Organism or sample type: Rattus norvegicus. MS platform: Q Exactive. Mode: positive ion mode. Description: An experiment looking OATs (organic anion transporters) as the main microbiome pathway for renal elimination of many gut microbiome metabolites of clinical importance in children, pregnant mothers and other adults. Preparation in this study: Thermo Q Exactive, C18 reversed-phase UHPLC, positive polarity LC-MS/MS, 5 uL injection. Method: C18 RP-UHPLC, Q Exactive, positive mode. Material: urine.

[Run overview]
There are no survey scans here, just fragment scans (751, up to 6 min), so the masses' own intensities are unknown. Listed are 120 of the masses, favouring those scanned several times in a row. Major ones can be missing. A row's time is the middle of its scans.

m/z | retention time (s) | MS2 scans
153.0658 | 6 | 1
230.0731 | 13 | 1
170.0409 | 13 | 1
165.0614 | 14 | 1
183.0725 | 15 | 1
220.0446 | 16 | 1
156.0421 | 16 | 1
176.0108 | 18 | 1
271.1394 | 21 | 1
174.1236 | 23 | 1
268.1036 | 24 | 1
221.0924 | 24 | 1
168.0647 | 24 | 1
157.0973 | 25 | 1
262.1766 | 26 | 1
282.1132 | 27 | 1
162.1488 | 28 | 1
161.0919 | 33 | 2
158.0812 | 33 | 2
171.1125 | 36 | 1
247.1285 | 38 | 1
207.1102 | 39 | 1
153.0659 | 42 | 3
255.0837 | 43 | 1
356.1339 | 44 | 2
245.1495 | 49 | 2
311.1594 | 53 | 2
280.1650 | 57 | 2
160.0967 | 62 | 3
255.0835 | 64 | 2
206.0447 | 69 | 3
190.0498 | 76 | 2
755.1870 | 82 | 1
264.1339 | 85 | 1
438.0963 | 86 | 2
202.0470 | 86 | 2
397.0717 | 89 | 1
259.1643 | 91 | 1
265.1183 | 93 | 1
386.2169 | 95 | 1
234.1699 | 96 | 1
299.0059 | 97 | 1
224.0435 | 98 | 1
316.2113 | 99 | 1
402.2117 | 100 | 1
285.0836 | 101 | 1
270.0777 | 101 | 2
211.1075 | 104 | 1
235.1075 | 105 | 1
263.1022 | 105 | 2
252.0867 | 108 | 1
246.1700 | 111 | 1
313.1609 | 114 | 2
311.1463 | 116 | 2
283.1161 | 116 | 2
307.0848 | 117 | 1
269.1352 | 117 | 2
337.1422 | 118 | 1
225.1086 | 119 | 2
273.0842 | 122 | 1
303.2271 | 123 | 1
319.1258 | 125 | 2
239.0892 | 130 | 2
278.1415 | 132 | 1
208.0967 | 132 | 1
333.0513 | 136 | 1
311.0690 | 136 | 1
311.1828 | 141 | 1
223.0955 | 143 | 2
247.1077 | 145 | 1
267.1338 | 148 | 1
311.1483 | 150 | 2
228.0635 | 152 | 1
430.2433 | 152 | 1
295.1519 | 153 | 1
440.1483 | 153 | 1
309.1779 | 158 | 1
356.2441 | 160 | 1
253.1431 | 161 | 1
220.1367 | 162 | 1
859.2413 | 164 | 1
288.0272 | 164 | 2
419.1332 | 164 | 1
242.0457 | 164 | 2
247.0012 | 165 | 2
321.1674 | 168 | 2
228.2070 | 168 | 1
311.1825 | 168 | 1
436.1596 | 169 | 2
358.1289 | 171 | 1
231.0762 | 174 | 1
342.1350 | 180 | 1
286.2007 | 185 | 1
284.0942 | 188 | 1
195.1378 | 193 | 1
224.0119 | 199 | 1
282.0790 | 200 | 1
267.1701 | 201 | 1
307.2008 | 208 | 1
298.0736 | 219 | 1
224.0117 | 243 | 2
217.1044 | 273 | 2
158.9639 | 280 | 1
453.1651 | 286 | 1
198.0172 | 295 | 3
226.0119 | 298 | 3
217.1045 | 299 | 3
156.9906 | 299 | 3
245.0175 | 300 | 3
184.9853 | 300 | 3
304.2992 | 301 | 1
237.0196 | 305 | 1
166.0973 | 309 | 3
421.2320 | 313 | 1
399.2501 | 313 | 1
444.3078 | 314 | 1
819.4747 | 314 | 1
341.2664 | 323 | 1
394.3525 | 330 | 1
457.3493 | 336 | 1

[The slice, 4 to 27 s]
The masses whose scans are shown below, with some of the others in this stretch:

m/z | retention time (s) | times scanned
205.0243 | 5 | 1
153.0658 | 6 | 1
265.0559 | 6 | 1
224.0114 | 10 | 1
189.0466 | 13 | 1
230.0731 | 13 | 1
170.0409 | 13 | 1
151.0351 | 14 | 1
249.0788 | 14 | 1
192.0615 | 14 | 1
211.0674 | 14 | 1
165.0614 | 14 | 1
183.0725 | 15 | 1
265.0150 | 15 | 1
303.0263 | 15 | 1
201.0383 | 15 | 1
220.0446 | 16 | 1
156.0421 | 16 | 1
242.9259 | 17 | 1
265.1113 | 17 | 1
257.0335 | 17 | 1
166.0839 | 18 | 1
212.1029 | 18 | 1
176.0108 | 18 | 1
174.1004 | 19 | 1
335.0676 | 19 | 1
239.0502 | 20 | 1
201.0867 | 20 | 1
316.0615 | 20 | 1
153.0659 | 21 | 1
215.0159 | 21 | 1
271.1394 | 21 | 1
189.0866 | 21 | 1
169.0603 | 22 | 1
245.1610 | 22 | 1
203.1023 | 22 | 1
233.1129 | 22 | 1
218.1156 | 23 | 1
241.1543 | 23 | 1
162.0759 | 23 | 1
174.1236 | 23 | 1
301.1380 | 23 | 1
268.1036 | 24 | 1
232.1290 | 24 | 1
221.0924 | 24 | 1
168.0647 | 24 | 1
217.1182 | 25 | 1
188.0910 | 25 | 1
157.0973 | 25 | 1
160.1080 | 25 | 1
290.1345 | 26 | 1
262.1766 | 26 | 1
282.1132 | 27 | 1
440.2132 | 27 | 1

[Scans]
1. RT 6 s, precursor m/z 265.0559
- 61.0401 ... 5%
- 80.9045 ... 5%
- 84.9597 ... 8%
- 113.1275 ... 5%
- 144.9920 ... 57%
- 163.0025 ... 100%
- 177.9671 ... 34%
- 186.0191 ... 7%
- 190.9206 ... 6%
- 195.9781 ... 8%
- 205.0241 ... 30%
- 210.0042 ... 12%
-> Ranked ion formulas (unconfirmed): C6H15N2NaO6P+ 0.26. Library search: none.

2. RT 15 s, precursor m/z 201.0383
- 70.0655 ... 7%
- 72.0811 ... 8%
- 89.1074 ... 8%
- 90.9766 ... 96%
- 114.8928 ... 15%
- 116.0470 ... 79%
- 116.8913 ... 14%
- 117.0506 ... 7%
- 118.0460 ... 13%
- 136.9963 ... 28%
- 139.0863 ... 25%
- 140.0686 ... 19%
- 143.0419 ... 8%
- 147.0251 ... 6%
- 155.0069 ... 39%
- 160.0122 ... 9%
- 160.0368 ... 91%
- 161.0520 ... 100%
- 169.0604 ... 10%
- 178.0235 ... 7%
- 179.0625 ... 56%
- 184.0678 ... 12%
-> No confident formula. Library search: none.

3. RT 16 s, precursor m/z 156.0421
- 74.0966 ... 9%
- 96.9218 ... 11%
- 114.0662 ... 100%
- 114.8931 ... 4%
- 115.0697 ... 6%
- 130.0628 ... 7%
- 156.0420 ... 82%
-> No confident formula. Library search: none.

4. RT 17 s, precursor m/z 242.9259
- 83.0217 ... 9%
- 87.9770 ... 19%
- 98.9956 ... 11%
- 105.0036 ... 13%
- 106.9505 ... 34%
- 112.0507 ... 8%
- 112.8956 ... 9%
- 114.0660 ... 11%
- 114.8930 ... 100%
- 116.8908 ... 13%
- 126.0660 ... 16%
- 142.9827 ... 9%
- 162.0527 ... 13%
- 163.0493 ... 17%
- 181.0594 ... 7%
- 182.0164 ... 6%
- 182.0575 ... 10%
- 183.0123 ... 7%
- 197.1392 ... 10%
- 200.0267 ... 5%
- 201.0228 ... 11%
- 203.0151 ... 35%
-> No confident formula. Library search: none.

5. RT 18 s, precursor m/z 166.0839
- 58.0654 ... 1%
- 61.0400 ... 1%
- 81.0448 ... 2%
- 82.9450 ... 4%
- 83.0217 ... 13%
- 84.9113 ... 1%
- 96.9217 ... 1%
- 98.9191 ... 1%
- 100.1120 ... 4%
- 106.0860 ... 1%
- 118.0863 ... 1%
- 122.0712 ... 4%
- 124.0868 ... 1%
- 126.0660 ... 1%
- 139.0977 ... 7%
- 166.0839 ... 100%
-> Ion formula C7H13NNaO2+; adduct and structure open. This ion alone may not settle the call.

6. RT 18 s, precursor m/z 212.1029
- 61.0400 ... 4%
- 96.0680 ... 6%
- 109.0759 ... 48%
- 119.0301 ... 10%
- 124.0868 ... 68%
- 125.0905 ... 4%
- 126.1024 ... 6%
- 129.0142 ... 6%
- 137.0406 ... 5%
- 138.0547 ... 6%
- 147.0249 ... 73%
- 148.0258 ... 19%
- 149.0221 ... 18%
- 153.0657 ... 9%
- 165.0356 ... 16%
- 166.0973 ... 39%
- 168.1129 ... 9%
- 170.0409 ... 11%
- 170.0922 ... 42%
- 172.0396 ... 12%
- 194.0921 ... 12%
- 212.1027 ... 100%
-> Ion formula C9H14N3O3+; adduct and structure open.
Peaks:
109.0759 = C6H9N2+
124.0868 = C6H10N3+ (loss of C3H4O3)
126.1024 = C6H12N3+ (loss of C3H2O3)
138.0547 = C7H8NO2+ (loss of C2H6N2O)
153.0657 = C7H9N2O2+ (loss of C2H5NO)
166.0973 = C8H12N3O+ (loss of CH2O2)
168.1129 = C8H14N3O+ (loss of CO2)
170.0922 = C7H12N3O2+ (loss of C2H2O)
194.0921 = C9H12N3O2+ (loss of H2O)
212.1027 = C9H14N3O3+ precursor

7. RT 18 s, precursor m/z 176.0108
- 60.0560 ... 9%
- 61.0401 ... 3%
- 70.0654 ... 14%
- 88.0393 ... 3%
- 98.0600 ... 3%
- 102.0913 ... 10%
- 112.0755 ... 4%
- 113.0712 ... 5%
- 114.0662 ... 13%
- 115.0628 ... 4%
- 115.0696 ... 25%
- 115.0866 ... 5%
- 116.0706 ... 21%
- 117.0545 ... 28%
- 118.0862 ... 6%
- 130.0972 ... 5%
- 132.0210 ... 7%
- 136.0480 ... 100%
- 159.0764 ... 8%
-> No confident formula. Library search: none.

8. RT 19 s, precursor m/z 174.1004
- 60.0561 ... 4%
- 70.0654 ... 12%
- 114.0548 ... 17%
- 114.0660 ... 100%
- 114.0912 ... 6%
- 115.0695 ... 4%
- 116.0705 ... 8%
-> Fragments with one fitting formula: 116.0705 C5H10NO2+, 114.0912 C6H12NO+, 114.0548 C5H8NO2+, 70.0654 C4H8N+. No confident formula. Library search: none.

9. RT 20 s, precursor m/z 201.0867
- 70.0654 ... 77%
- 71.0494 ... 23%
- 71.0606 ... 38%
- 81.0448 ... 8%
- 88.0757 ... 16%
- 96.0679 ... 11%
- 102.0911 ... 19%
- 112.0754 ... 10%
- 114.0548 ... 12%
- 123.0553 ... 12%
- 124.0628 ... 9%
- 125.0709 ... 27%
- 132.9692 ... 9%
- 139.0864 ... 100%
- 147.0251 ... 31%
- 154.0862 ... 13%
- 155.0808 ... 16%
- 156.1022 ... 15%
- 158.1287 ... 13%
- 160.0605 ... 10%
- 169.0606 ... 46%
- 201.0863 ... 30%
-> Ion formula C8H13N2O4+; adduct and structure open.
Peaks:
70.0654 = C4H8N+
71.0494 = C4H7O+
71.0606 = C3H7N2+
81.0448 = C4H5N2+
88.0757 = C4H10NO+
102.0911 = C5H12NO+ (loss of C3HNO3)
112.0754 = C6H10NO+ (loss of C2H3NO3)
114.0548 = C5H8NO2+ (loss of C3H5NO2)
123.0553 = C6H7N2O+ (loss of C2H6O3)
125.0709 = C6H9N2O+ (loss of C2H4O3)
139.0864 = C7H11N2O+ (loss of CH2O3)
155.0808 = C7H11N2O2+ (loss of CH2O2)
160.0605 = C6H10NO4+ (loss of C2H3N)
169.0606 = C7H9N2O3+ (loss of CH4O)
201.0863 = C8H13N2O4+ precursor

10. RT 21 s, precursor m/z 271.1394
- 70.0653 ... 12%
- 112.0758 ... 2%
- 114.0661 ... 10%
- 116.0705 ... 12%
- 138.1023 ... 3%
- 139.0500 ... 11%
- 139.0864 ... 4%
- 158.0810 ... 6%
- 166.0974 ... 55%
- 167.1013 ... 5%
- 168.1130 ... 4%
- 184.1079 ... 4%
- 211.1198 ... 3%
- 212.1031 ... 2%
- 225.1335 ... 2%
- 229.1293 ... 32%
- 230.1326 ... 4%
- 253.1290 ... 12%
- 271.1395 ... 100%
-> Ion C11H19N4O4+, likely [M+H]+ of C11H18N4O4; structure open. Class: Carboxylic acids and derivatives.
Ranked candidates for C11H18N4O4 [M+H]+:
20% CC(=O)NC(CCCN=C1NC(=O)C(C)N1)C(=O)O (in silico)
80% not listed
Peaks:
70.0653 = C4H8N+
114.0661 = C4H8N3O+
116.0705 = C5H10NO2+
138.1023 = C7H12N3+
139.0500 = C6H7N2O2+
139.0864 = C7H11N2O+
158.0810 = C7H12NO3+
166.0974 = C8H12N3O+
168.1130 = C8H14N3O+
184.1079 = C8H14N3O2+ (loss of C3H5NO2)
212.1031 = C9H14N3O3+ (loss of C2H5NO)
225.1335 = C10H17N4O2+ (loss of CH2O2)
229.1293 = C9H17N4O3+ (loss of C2H2O)
253.1290 = C11H17N4O3+ (loss of H2O)
271.1395 = C11H19N4O4+ precursor

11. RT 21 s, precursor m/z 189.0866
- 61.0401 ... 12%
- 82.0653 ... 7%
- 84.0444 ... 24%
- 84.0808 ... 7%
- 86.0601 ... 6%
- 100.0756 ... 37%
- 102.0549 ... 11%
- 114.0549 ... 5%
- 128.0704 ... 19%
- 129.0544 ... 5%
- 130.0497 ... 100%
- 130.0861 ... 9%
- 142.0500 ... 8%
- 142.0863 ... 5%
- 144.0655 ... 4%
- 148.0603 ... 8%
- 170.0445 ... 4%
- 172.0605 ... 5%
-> Ion C7H13N2O4+, likely [M+H]+ of C7H12N2O4; structure open.
Peaks:
82.0653 = C5H8N+
84.0444 = C4H6NO+
84.0808 = C5H10N+
86.0601 = C4H8NO+
100.0756 = C5H10NO+ (loss of C2H3NO3)
102.0549 = C4H8NO2+ (loss of C3H5NO2)
114.0549 = C5H8NO2+ (loss of C2H5NO2)
128.0704 = C6H10NO2+ (loss of CH3NO2)
129.0544 = C6H9O3+ (loss of CH4N2O)
130.0497 = C5H8NO3+ (loss of C2H5NO)
130.0861 = C6H12NO2+ (loss of CHNO2)
142.0500 = C6H8NO3+ (loss of CH5NO)
144.0655 = C6H10NO3+ (loss of CH3NO)
148.0603 = C5H10NO4+ (loss of C2H3N)
172.0605 = C7H10NO4+ (loss of NH3)

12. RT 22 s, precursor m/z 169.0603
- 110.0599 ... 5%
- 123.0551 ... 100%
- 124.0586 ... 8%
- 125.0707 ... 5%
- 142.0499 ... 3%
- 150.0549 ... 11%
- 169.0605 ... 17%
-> Ion formula C7H9N2O3+; adduct and structure open.
Peaks:
110.0599 = C6H8NO+ (loss of CHNO2)
123.0551 = C6H7N2O+ (loss of CH2O2)
125.0707 = C6H9N2O+ (loss of CO2)
169.0605 = C7H9N2O3+ precursor

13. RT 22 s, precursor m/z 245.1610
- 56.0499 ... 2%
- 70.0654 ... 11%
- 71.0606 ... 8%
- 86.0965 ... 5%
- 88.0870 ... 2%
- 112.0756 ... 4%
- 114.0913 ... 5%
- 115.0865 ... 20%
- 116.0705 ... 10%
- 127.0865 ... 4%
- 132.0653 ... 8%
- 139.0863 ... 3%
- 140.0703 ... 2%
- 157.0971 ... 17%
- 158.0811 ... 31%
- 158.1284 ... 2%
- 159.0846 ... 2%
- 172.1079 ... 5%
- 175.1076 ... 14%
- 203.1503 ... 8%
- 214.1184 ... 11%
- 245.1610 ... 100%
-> Ion C10H21N4O3+, likely [M+H]+ of C10H20N4O3; structure open.
Ranked candidates for C10H20N4O3 [M+H]+:
23% CN=C(NC)NCCCC(NC(C)=O)C(=O)O (in silico)
77% not listed
Peaks:
56.0499 = C3H6N+
70.0654 = C4H8N+
71.0606 = C3H7N2+
86.0965 = C5H12N+
88.0870 = C3H10N3+
112.0756 = C6H10NO+
114.0913 = C6H12NO+
115.0865 = C5H11N2O+
116.0705 = C5H10NO2+
127.0865 = C6H11N2O+
132.0653 = C5H10NO3+
139.0863 = C7H11N2O+
140.0703 = C7H10NO2+
157.0971 = C7H13N2O2+ (loss of C3H8N2O)
158.0811 = C7H12NO3+ (loss of C3H9N3)
158.1284 = C7H16N3O+ (loss of C3H5NO2)
172.1079 = C7H14N3O2+ (loss of C3H7NO)
175.1076 = C7H15N2O3+ (loss of C3H6N2)
203.1503 = C8H19N4O2+ (loss of C2H2O)
214.1184 = C9H16N3O3+ (loss of CH5N)
245.1610 = C10H21N4O3+ precursor

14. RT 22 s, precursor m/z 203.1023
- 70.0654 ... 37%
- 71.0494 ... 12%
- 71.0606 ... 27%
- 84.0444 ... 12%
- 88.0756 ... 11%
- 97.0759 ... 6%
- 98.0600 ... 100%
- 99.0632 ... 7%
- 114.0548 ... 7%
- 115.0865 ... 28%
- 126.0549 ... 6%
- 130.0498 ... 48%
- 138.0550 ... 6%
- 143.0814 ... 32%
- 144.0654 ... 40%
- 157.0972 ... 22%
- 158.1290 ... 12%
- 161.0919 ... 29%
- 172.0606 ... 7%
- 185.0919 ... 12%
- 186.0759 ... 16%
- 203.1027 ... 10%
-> Ion C8H15N2O4+, likely [M+H]+ of C8H14N2O4; structure open.
Peaks:
70.0654 = C4H8N+
71.0494 = C4H7O+
71.0606 = C3H7N2+
84.0444 = C4H6NO+
88.0756 = C4H10NO+
97.0759 = C5H9N2+
98.0600 = C5H8NO+
114.0548 = C5H8NO2+ (loss of C3H7NO2)
115.0865 = C5H11N2O+ (loss of C3H4O3)
126.0549 = C6H8NO2+ (loss of C2H7NO2)
130.0498 = C5H8NO3+ (loss of C3H7NO)
138.0550 = C7H8NO2+
143.0814 = C6H11N2O2+ (loss of C2H4O2)
144.0654 = C6H10NO3+ (loss of C2H5NO)
157.0972 = C7H13N2O2+ (loss of CH2O2)
161.0919 = C6H13N2O3+ (loss of C2H2O)
172.0606 = C7H10NO4+ (loss of CH5N)
185.0919 = C8H13N2O3+ (loss of H2O)
186.0759 = C8H12NO4+ (loss of NH3)
203.1027 = C8H15N2O4+ precursor

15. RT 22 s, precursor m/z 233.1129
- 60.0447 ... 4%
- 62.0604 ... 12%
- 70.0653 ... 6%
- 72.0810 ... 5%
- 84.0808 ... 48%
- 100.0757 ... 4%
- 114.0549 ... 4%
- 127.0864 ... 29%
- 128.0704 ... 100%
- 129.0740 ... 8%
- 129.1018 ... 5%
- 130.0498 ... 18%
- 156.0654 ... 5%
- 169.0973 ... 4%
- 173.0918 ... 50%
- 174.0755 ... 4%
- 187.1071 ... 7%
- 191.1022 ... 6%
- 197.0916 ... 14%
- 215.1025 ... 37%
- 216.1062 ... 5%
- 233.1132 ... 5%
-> Ion C9H17N2O5+, likely [M+H]+ of C9H16N2O5; structure open.
Ranked candidates for C9H16N2O5 [M+H]+:
19% 2-acetamido-5-(2-hydroxyethylamino)-5-oxopentanoic acid, CC(=O)NC(CCC(=O)NCCO)C(=O)O (in silico)
81% not listed
Peaks:
60.0447 = C2H6NO+
62.0604 = C2H8NO+
70.0653 = C4H8N+
72.0810 = C4H10N+
84.0808 = C5H10N+
100.0757 = C5H10NO+
114.0549 = C5H8NO2+
127.0864 = C6H11N2O+
128.0704 = C6H10NO2+
129.1018 = C6H13N2O+
130.0498 = C5H8NO3+
156.0654 = C7H10NO3+ (loss of C2H7NO2)
169.0973 = C8H13N2O2+ (loss of CH2O2 + H2O)
173.0918 = C7H13N2O3+ (loss of C2H4O2)
174.0755 = C7H12NO4+ (loss of C2H5NO)
187.1071 = C8H15N2O3+ (loss of CH2O2)
191.1022 = C7H15N2O4+ (loss of C2H2O)
197.0916 = C9H13N2O3+ (loss of 2 H2O)
215.1025 = C9H15N2O4+ (loss of H2O)
233.1132 = C9H17N2O5+ precursor

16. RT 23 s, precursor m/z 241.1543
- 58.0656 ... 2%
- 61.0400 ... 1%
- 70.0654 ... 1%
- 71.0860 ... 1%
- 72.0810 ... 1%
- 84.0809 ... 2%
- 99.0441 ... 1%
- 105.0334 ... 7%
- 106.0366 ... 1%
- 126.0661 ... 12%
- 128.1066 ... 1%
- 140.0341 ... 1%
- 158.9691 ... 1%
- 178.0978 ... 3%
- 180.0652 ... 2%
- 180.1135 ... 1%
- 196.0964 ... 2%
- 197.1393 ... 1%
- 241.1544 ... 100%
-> Tentative composition C12H21N2O3+. This spectrum alone may not be enough to confirm it.
Peaks:
58.0656 = C3H8N+
70.0654 = C4H8N+
71.0860 = C5H11+
72.0810 = C4H10N+
84.0809 = C5H10N+
99.0441 = C5H7O2+
105.0334 = C7H5O+
128.1066 = C7H14NO+
140.0341 = C6H6NO3+
178.0978 = C11H14O2+•
196.0964 = C10H14NO3+ (loss of C2H7N)
241.1544 = C12H21N2O3+ precursor

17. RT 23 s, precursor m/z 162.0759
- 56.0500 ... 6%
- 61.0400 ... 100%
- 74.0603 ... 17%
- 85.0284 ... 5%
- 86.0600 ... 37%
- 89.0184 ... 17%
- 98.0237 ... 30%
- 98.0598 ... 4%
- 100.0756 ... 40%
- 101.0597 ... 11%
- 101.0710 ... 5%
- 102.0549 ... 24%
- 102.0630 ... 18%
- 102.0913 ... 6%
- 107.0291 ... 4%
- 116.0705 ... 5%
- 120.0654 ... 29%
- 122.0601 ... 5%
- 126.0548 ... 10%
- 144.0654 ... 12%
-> Ion C6H12NO4+, likely [M+H]+ of C6H11NO4; structure open.
Peaks:
56.0500 = C3H6N+
74.0603 = C3H8NO+ (loss of C3H4O3)
85.0284 = C4H5O2+ (loss of C2H7NO2)
86.0600 = C4H8NO+ (loss of C2H4O3)
98.0237 = C4H4NO2+
98.0598 = C5H8NO+ (loss of CH2O2 + H2O)
100.0756 = C5H10NO+ (loss of CH2O3)
101.0597 = C5H9O2+ (loss of CH3NO2)
102.0549 = C4H8NO2+ (loss of C2H4O2)
116.0705 = C5H10NO2+ (loss of CH2O2)
120.0654 = C4H10NO3+ (loss of C2H2O)
126.0548 = C6H8NO2+ (loss of 2 H2O)
144.0654 = C6H10NO3+ (loss of H2O)

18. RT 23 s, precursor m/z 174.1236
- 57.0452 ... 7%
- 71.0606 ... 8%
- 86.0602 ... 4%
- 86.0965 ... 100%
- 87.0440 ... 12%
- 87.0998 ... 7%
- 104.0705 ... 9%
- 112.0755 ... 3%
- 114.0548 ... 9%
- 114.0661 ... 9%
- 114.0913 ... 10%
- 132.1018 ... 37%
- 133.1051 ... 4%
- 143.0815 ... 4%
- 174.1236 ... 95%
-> Ion C7H16N3O2+, likely [M+H]+ of C7H15N3O2; structure open.
Ranked candidates for C7H15N3O2 [M+H]+:
15% N-amidino-leucine, CC(C)CC(NC(=N)N)C(=O)O
6% N-amidino-isoleucine, CCC(C)C(NC(=N)N)C(=O)O
5% CN=C(NC)NCCCC(=O)O (in silico)
4% CC(C)C(C(=O)O)N(C)C(=N)N (in silico)
70% not listed
Peaks:
57.0452 = C2H5N2+
71.0606 = C3H7N2+
86.0602 = C4H8NO+ (loss of C3H8N2O)
86.0965 = C5H12N+ (loss of C2H4N2O2)
87.0440 = C4H7O2+ (loss of C3H9N3)
104.0705 = C4H10NO2+ (loss of C3H6N2)
114.0548 = C5H8NO2+ (loss of C2H8N2)
114.0661 = C4H8N3O+ (loss of C3H8O)
114.0913 = C6H12NO+ (loss of CH4N2O)
132.1018 = C6H14NO2+ (loss of CH2N2)
174.1236 = C7H16N3O2+ precursor

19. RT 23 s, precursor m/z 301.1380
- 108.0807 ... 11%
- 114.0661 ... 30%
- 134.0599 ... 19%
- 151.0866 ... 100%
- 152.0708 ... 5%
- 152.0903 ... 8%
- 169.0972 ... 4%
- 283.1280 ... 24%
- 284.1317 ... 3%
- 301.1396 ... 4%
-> Ion C13H21N2O6+, likely [M+H]+ of C13H20N2O6; structure open.
Peaks:
108.0807 = C7H10N+
134.0599 = C8H8NO+
151.0866 = C8H11N2O+
152.0708 = C8H10NO2+
169.0972 = C8H13N2O2+
283.1280 = C13H19N2O5+ (loss of H2O)
301.1396 = C13H21N2O6+ precursor

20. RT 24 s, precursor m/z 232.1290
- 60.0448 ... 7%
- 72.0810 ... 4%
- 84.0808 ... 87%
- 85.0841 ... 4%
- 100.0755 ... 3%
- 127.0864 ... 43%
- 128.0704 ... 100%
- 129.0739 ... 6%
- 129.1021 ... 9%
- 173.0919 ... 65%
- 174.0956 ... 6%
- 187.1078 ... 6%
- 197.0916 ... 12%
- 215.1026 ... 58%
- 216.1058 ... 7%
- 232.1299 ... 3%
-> Tentatively N-acetylhomocitrulline, CC(=O)NC(CCCCNC(N)=O)C(=O)O (C9H17N3O4, [M+H]+).
Ranked candidates for C9H17N3O4 [M+H]+:
58% N-acetylhomocitrulline, CC(=O)NC(CCCCNC(N)=O)C(=O)O
4% 6-acetamido-2-(carbamoylamino)hexanoic acid, CC(=O)NCCCCC(NC(N)=O)C(=O)O
38% not listed
Peaks:
60.0448 = C2H6NO+
72.0810 = C4H10N+
84.0808 = C5H10N+
127.0864 = C6H11N2O+
128.0704 = C6H10NO2+
129.1021 = C6H13N2O+
173.0919 = C7H13N2O3+ (loss of C2H5NO)
187.1078 = C8H15N2O3+ (loss of CH3NO)
197.0916 = C9H13N2O3+ (loss of H2O + NH3)
215.1026 = C9H15N2O4+ (loss of NH3)
232.1299 = C9H18N3O4+ precursor

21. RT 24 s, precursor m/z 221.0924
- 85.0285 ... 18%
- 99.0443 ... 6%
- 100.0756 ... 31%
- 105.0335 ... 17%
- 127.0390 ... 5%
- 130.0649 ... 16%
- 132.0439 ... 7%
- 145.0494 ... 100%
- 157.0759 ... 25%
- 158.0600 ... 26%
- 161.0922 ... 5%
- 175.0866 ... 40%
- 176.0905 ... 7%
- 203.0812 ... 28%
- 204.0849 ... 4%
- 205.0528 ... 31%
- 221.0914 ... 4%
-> Ion C11H13N2O3+, likely [M+H]+ of C11H12N2O3; structure open.
Ranked candidates for C11H12N2O3 [M+H]+:
33% Oxindolylalanine, NC(CC1C(=O)Nc2ccccc21)C(=O)O
12% O=C(O)C1CC2(O)c3ccccc3NC2N1
5% O=CC1CC2(O)c3ccccc3NC2(O)N1
50% not listed
Peaks:
85.0285 = C4H5O2+
99.0443 = C5H7O2+
100.0756 = C5H10NO+
105.0335 = C7H5O+
127.0390 = C6H7O3+ (loss of C5H6N2)
130.0649 = C9H8N+ (loss of C2H5NO3)
132.0439 = C8H6NO+ (loss of C3H7NO2)
157.0759 = C10H9N2+ (loss of CH2O2 + H2O)
158.0600 = C10H8NO+ (loss of CH5NO2)
175.0866 = C10H11N2O+ (loss of CH2O2)
203.0812 = C11H11N2O2+ (loss of H2O)
221.0914 = C11H13N2O3+ precursor

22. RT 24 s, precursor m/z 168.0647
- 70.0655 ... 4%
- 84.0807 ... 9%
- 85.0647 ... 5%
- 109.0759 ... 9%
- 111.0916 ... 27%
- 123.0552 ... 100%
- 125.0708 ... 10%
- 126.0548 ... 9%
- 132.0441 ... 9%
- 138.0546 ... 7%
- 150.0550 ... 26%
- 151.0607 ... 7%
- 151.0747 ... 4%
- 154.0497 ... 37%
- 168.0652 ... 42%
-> Ion formula C8H10NO3+; adduct and structure open. May be an in-source fragment. Some main peaks are unassigned, so the spectrum may be mixed.

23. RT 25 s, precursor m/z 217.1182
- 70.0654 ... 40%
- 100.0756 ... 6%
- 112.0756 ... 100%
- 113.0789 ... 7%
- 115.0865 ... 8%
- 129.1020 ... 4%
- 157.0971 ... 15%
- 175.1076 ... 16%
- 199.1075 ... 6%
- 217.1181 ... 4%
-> 2,5-Bis(acetylamino)pentanoic acid, C9H16N2O4, [M+H]+, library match (level 2). SMILES C(CCNC(C)=O)C(NC(C)=O)C(=O)O Isomers are not excluded.
Peaks:
70.0654 = C4H8N+
112.0756 = C6H10NO+
115.0865 = C5H11N2O+
129.1020 = C6H13N2O+ (loss of C3H4O3)
157.0971 = C7H13N2O2+ (loss of C2H4O2)
175.1076 = C7H15N2O3+ (loss of C2H2O)
199.1075 = C9H15N2O3+ (loss of H2O)
217.1181 = C9H17N2O4+ precursor

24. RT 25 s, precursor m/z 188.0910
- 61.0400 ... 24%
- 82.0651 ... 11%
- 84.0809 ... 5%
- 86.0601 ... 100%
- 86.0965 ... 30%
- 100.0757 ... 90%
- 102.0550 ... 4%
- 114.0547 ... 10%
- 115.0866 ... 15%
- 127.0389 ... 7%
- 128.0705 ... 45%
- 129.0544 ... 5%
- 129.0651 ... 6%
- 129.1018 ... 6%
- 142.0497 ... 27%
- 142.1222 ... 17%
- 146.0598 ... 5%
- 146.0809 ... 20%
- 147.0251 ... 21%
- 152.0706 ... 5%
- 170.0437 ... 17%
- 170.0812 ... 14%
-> Ion C8H14NO4+, likely [M+H]+ of C8H13NO4; structure open.
Peaks:
82.0651 = C5H8N+
84.0809 = C5H10N+
86.0601 = C4H8NO+
86.0965 = C5H12N+
100.0757 = C5H10NO+ (loss of C3H4O3)
114.0547 = C5H8NO2+ (loss of C3H6O2)
127.0389 = C6H7O3+ (loss of C2H7NO)
128.0705 = C6H10NO2+ (loss of C2H4O2)
129.0544 = C6H9O3+ (loss of C2H5NO)
142.0497 = C6H8NO3+ (loss of C2H6O)
146.0809 = C6H12NO3+ (loss of C2H2O)
152.0706 = C8H10NO2+ (loss of 2 H2O)
170.0812 = C8H12NO3+ (loss of H2O)

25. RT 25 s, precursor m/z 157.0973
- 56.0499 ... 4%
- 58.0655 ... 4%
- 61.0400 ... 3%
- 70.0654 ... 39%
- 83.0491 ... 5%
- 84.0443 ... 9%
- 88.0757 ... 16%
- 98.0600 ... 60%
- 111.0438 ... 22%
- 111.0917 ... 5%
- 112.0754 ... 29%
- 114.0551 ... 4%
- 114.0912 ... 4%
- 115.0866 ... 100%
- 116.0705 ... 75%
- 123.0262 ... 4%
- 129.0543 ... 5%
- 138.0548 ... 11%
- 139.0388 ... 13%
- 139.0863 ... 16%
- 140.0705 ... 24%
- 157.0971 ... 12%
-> Comes out with scan 18, and together they fit one molecule, C7H15N3O2, as [M+H]+ there and [M+H-NH3]+ here. The ion is then C7H13N2O2+.
Peaks:
70.0654 = C4H8N+ (loss of C3H5NO2)
83.0491 = C5H7O+ (loss of C2H6N2O)
84.0443 = C4H6NO+ (loss of C3H7NO)
88.0757 = C4H10NO+ (loss of C3H3NO)
98.0600 = C5H8NO+ (loss of C2H5NO)
111.0438 = C6H7O2+ (loss of CH6N2)
111.0917 = C6H11N2+ (loss of CH2O2)
112.0754 = C6H10NO+ (loss of CH3NO)
115.0866 = C5H11N2O+ (loss of C2H2O)
116.0705 = C5H10NO2+ (loss of C2H3N)
139.0863 = C7H11N2O+ (loss of H2O)
140.0705 = C7H10NO2+ (loss of NH3)
157.0971 = C7H13N2O2+ precursor

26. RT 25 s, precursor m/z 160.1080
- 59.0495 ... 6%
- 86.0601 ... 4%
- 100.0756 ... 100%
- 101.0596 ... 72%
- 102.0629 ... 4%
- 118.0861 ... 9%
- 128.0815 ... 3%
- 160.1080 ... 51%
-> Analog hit: 4-guanidinobutanoic acid | N=C(N)NCCCC(=O)O | [M+H]+ | delta +14.0157 | +CH2. Formula C6H13N3O2, [M+H]+. The scaffold is a hypothesis.
Peaks:
59.0495 = C3H7O+
86.0601 = C4H8NO+ (loss of C2H6N2O)
100.0756 = C5H10NO+ (loss of CH4N2O)
101.0596 = C5H9O2+ (loss of CH5N3)
118.0861 = C5H12NO2+ (loss of CH2N2)
128.0815 = C5H10N3O+ (loss of CH4O)
160.1080 = C6H14N3O2+ precursor

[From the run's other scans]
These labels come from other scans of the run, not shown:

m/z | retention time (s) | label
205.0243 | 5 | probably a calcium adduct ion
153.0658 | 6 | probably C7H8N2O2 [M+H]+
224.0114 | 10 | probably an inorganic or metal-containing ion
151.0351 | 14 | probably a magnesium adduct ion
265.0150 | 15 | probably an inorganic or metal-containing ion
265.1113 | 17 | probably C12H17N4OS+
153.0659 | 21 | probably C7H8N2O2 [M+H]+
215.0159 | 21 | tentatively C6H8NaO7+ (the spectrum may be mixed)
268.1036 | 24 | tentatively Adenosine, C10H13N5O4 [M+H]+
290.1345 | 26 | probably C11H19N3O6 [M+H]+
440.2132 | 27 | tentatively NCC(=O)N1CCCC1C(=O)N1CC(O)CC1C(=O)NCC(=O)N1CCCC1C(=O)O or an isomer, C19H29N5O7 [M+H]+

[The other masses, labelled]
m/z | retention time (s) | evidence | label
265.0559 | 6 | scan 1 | unlabelled
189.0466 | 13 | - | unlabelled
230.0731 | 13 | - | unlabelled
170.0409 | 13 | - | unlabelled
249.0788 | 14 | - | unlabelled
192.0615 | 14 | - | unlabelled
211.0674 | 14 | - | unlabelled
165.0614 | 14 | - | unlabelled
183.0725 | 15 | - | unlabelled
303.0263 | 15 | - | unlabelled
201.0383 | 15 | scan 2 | unlabelled
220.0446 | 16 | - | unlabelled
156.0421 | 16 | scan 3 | unlabelled
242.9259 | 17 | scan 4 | unlabelled
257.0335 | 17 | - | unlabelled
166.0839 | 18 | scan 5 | probably C7H13NNaO2+
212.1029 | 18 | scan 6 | C9H14N3O3+
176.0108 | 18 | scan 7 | unlabelled
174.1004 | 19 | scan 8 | unlabelled
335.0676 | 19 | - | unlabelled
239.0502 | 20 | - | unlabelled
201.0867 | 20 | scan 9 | C8H13N2O4+
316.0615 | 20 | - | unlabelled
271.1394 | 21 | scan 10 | probably C11H18N4O4 [M+H]+
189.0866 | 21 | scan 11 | probably C7H12N2O4 [M+H]+
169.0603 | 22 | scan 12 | C7H9N2O3+
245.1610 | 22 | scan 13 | probably C10H20N4O3 [M+H]+
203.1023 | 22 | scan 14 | probably C8H14N2O4 [M+H]+
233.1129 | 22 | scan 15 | probably C9H16N2O5 [M+H]+
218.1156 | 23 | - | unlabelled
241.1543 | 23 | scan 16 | tentatively C12H21N2O3+
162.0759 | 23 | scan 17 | probably C6H11NO4 [M+H]+
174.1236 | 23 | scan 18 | probably C7H15N3O2 [M+H]+
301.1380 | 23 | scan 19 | probably C13H20N2O6 [M+H]+
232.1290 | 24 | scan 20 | tentatively N-acetylhomocitrulline, C9H17N3O4 [M+H]+
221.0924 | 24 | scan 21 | probably C11H12N2O3 [M+H]+
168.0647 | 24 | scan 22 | probably C8H10NO3+ (the spectrum may be mixed)
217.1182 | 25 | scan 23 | putatively 2,5-Bis(acetylamino)pentanoic acid, C9H16N2O4 [M+H]+
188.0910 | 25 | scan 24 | probably C8H13NO4 [M+H]+
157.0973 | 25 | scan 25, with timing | probably [M+H-NH3]+ of the molecule that gives 174.1236 (C7H15N3O2)
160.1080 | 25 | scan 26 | probably C6H13N3O2 [M+H]+
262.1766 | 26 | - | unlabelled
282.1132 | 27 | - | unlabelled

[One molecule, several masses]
- At 23 s, 2 masses probably come from one molecule, C7H15N3O2: 174.1236 [M+H]+ and 157.0973 [M+H-NH3]+.